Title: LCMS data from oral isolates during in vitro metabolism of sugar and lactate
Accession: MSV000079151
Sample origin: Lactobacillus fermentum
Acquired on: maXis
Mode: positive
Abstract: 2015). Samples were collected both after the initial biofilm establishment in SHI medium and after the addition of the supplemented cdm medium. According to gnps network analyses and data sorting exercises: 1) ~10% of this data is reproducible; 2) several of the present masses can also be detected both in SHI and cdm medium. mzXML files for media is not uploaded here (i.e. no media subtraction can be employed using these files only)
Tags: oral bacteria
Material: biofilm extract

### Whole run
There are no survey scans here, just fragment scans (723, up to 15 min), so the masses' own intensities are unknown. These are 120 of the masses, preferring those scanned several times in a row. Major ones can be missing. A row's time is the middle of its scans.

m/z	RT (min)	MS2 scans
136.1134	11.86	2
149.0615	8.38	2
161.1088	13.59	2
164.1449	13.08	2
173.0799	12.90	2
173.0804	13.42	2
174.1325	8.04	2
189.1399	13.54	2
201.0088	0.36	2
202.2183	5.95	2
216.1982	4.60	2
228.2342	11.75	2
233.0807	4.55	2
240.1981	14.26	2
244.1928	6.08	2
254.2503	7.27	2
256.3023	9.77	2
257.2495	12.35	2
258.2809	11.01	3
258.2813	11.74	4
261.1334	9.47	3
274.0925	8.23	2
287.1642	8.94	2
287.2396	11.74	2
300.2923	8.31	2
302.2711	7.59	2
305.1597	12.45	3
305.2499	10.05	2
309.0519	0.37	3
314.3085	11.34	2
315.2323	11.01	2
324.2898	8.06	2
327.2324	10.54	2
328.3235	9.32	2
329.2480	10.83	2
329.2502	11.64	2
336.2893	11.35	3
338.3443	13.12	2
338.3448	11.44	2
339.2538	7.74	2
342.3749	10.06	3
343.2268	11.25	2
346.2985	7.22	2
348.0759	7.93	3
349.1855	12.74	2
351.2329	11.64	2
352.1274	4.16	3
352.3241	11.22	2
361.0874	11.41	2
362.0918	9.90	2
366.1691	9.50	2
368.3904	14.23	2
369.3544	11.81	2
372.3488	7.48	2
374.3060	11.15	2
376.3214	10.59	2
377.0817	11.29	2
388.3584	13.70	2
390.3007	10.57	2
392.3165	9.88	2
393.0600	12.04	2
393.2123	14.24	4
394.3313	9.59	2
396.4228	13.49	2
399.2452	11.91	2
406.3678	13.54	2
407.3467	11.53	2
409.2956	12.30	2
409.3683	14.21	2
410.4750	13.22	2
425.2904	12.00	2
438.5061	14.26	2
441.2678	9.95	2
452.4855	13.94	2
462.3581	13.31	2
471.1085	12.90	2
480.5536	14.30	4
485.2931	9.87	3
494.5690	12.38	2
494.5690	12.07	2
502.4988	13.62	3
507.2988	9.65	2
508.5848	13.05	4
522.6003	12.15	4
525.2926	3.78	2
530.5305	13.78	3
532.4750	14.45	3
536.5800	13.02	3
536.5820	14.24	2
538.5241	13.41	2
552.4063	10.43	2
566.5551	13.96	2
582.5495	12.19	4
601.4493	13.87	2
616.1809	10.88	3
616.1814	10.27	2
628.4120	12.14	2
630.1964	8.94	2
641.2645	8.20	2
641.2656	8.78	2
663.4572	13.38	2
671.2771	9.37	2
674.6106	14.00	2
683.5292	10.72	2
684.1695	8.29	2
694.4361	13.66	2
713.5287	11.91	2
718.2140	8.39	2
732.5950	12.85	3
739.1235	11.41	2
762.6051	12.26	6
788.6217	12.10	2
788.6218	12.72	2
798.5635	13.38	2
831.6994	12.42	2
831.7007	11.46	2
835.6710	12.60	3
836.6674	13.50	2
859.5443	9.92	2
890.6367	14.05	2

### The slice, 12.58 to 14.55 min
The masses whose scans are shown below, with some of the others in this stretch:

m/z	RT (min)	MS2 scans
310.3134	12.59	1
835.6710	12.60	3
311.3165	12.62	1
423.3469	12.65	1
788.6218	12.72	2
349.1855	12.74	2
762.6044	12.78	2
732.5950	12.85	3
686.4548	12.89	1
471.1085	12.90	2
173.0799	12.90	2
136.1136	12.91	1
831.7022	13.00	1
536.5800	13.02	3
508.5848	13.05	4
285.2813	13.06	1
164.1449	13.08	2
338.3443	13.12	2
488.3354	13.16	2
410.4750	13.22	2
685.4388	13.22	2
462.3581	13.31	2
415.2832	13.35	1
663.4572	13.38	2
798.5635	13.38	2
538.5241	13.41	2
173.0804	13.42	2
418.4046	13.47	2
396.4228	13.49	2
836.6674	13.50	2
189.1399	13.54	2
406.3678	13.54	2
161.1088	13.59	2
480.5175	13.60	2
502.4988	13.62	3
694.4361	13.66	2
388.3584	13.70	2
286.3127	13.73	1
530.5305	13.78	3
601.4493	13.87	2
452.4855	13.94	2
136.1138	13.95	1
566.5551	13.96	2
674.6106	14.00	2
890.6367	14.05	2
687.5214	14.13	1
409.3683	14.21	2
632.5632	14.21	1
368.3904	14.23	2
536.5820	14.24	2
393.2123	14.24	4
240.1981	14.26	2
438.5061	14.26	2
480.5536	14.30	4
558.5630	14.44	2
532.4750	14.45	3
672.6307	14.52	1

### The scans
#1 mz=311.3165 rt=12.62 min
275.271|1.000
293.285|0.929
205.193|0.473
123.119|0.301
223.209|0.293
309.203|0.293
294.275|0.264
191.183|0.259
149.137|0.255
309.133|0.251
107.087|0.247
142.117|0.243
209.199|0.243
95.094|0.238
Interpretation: Unassigned.

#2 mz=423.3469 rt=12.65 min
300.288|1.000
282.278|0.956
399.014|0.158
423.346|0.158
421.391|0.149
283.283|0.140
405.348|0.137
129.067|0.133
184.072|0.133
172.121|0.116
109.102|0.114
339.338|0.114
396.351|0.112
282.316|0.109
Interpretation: Low-mass fragments fit 109.102 C8H13+.

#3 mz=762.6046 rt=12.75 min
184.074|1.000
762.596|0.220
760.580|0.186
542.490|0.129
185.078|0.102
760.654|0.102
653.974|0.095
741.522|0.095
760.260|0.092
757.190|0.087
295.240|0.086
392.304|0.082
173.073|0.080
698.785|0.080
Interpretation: PC 34:0, C42H84NO8P, [M+H]+; phosphatidylcholine by its class-specific fragments.

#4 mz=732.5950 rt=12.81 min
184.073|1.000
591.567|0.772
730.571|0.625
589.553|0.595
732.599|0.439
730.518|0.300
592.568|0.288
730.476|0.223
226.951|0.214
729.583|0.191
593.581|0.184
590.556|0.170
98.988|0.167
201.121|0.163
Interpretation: Level 3: PC O-33:1 | C41H82NO7P | [M+H]+.
Fragment ions:
  591.567: C39H75O3+
  592.568: C38H74NO3+

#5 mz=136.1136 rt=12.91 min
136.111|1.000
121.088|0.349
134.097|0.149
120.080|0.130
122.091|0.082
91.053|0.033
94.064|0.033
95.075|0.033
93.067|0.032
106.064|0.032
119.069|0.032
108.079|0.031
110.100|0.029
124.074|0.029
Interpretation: Composition C9H14N+; not identified further. (p = 1.00). Likely class: Pyridines and derivatives.
Fragment ions:
  91.053: C7H7+ loss of C2H7N
  94.064: C6H8N+ loss of C3H6
  106.064: C7H8N+ loss of C2H6
  108.079: C7H10N+ loss of C2H4
  120.080: C8H10N+ loss of CH4
  136.111: C9H14N+ (precursor)

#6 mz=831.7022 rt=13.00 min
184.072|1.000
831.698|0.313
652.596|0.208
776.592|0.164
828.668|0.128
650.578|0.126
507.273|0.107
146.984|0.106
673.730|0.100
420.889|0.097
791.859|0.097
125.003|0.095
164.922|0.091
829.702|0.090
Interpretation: Ion formula probably C47H96N2O7P+. This scan alone may not settle the call. (p = 0.72).
Fragment ions:
  146.984: C4H4O4P+
  184.072: C5H15NO4P+
  673.730: C46H93N2+
  831.698: C47H96N2O7P+ (precursor)

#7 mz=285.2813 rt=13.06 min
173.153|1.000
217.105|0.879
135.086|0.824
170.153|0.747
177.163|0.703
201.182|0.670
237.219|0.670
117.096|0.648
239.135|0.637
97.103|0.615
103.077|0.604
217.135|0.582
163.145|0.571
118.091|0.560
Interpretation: Ion formula probably C18H37O2+.

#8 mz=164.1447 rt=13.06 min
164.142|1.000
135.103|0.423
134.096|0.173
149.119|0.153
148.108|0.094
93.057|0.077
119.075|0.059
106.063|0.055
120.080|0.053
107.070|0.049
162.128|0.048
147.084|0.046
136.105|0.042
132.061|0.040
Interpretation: Likely formula C11H17N ([M+H]+, ion C11H18N+). (p = 0.97). Likely class: Pyridines and derivatives.
Fragment ions:
  120.080: C8H10N+ loss of C3H8
  134.096: C9H12N+ loss of C2H6
  164.142: C11H18N+ (precursor)

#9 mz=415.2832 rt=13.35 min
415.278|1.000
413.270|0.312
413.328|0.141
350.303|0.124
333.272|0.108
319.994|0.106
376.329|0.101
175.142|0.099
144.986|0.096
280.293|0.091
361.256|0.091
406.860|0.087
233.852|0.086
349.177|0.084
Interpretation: Ion formula probably C26H39O4+. This scan alone may not settle the call.

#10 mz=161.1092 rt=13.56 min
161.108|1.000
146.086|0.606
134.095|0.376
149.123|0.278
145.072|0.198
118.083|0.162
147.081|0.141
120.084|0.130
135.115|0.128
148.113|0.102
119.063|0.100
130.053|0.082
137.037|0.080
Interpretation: Ion formula probably C10H13N2+. This scan alone may not settle the call. Some main peaks are unassigned, so the spectrum may be mixed.

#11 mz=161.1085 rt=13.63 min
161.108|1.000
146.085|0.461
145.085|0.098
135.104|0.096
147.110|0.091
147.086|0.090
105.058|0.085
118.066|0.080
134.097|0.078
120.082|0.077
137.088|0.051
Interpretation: Likely formula C10H12N2 ([M+H]+, ion C10H13N2+). (p = 0.81).
Structure candidates for C10H12N2 [M+H]+, most likely first:
  2,5,6-Trimethylbenzimidazole, Cc1nc2cc(C)c(C)cc2[nH]1 (16%)
  other (84%)
Fragment ions:
  118.066: C8H8N+ loss of C2H5N
  120.082: C8H10N+ loss of C2H3N
  134.097: C9H12N+ loss of HCN
  161.108: C10H13N2+ (precursor)

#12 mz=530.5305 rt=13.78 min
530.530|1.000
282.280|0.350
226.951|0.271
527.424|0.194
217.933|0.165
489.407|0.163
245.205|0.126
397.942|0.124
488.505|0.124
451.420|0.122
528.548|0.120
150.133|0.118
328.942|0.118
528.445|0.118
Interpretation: Ion formula probably C34H69NNaO+. Another ion of the same compound would help confirm this.

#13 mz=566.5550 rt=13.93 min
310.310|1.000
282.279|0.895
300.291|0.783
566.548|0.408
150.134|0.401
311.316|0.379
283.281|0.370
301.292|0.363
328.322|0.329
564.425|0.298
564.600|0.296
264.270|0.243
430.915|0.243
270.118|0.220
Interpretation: Ion formula probably C36H72NO3+.

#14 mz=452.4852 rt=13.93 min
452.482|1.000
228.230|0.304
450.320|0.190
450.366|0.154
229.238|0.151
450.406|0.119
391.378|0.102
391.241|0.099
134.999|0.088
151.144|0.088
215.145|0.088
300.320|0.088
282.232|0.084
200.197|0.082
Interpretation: Ion formula probably C30H62NO+.

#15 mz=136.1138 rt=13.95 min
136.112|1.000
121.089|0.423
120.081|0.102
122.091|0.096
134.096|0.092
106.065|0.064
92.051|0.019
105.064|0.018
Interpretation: Composition C9H14N+; not identified further. (p = 1.00). Likely class: Pyridines and derivatives.
Fragment ions:
  92.051: C6H6N+ loss of C3H8
  106.065: C7H8N+ loss of C2H6
  120.081: C8H10N+ loss of CH4
  136.112: C9H14N+ (precursor)

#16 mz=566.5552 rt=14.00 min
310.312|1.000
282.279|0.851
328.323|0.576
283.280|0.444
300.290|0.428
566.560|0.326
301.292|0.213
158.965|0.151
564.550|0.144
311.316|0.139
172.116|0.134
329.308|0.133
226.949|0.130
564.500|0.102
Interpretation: Likely formula C36H71NO3 ([M+H]+, ion C36H72NO3+). (p = 0.94). Likely class: Fatty Acyls.
Structure candidates for C36H71NO3 [M+H]+, most likely first:
  CCCCCCCCCCCCCCCCCC(=O)NCCOC(=O)CCCCCCCCCCCCCCC (in silico) (8%)
  CCCCCCCCCCCCCCCCCC(=O)OCCNC(=O)CCCCCCCCCCCCCCC (in silico) (6%)
  N-hexadecanoyl-N-(2-hydroxyethyl)octadecanamide, CCCCCCCCCCCCCCCCCC(=O)N(CCO)C(=O)CCCCCCCCCCCCCCC (5%)
  other (81%)
Fragment ions:
  282.279: C18H36NO+
  300.290: C18H38NO2+
  310.312: C20H40NO+
  328.323: C20H42NO2+
  329.308: C20H41O3+

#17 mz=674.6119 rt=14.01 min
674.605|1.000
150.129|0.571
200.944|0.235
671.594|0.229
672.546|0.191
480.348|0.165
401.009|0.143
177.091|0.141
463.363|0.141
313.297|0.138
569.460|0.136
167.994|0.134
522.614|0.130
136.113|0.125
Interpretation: Low-mass fragments fit 150.129 C10H16N+, 136.113 C9H14N+.

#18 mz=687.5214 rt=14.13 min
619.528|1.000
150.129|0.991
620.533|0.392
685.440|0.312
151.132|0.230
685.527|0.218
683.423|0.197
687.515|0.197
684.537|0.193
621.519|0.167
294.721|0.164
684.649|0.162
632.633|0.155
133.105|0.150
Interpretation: Low-mass fragments fit 150.129 C10H16N+.

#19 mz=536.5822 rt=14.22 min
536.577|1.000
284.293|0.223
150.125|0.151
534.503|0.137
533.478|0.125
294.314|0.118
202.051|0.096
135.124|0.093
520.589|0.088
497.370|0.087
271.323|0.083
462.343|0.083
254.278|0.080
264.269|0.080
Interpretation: Ion formula probably C36H74NO+. This scan alone may not settle the call.

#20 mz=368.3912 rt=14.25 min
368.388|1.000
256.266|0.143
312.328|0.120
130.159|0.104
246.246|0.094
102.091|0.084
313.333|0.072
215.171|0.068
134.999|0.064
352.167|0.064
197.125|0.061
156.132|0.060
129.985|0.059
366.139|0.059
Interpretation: Ion formula probably C24H50NO+. This scan alone may not settle the call.

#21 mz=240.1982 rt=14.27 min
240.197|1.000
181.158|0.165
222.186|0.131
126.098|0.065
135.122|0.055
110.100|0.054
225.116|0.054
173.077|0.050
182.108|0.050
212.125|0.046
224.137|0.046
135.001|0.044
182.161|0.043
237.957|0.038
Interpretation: Ion formula probably C14H26NO2+. This scan alone may not settle the call.

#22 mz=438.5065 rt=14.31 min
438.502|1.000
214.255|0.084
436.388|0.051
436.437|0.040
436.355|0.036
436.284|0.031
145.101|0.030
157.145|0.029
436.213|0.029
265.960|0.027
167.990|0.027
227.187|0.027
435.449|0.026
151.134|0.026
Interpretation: Ion formula probably C30H64N+. This scan alone may not settle the call.

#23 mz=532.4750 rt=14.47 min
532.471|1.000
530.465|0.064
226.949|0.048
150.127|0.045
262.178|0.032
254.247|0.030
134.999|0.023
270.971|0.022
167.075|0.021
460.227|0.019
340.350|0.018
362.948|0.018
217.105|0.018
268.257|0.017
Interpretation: Ion formula probably C32H63NNaO3+. Another ion of the same compound would help confirm this.

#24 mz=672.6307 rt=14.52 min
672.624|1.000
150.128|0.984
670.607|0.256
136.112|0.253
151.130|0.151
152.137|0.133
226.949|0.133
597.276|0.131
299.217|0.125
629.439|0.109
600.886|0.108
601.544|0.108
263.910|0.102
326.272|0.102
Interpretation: Ion formula probably C42H83NNaO3+. Another ion of the same compound would help confirm this.

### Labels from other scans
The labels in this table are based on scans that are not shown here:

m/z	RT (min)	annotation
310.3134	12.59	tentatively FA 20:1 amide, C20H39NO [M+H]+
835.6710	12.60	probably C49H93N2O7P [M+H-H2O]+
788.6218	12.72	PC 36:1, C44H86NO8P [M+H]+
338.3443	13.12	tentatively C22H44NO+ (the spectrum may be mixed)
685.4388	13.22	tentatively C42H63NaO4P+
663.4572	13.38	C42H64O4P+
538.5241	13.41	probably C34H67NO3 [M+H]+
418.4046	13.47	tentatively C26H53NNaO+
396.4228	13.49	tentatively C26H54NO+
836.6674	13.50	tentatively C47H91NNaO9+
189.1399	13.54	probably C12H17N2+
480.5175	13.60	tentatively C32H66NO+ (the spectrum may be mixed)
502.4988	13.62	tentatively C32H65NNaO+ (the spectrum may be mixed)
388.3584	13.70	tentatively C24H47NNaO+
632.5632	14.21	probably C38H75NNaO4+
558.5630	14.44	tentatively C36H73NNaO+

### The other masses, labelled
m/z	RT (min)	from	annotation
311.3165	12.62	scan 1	unknown
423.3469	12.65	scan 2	unknown
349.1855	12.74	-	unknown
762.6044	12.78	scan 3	PC 34:0, C42H84NO8P [M+H]+
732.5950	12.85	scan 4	PC O-33:1, C41H82NO7P [M+H]+
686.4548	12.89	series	probably an ethoxylated polymer, one of a series with steps of C2H4O
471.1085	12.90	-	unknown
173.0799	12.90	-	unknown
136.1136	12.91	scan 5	C9H14N+
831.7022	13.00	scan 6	tentatively C47H96N2O7P+
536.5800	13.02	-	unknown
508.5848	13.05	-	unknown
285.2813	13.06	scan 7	tentatively C18H37O2+
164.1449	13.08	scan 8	probably C11H17N [M+H]+
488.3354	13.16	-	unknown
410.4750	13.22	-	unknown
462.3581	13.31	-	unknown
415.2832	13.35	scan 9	tentatively C26H39O4+
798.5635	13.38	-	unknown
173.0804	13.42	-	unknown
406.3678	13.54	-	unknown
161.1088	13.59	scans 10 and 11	probably C10H12N2 [M+H]+
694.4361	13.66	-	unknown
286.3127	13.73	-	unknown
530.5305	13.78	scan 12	tentatively C34H69NNaO+
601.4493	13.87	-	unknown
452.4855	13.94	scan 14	tentatively C30H62NO+
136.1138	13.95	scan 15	C9H14N+
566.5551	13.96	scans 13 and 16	probably C36H71NO3 [M+H]+
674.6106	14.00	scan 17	unknown
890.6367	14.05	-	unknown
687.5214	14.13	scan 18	unknown
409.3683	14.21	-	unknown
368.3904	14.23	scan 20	tentatively C24H50NO+
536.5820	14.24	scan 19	tentatively C36H74NO+
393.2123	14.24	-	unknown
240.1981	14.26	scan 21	tentatively C14H26NO2+
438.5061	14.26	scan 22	tentatively C30H64N+
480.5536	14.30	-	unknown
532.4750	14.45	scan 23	tentatively C32H63NNaO3+
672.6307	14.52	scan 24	tentatively C42H83NNaO3+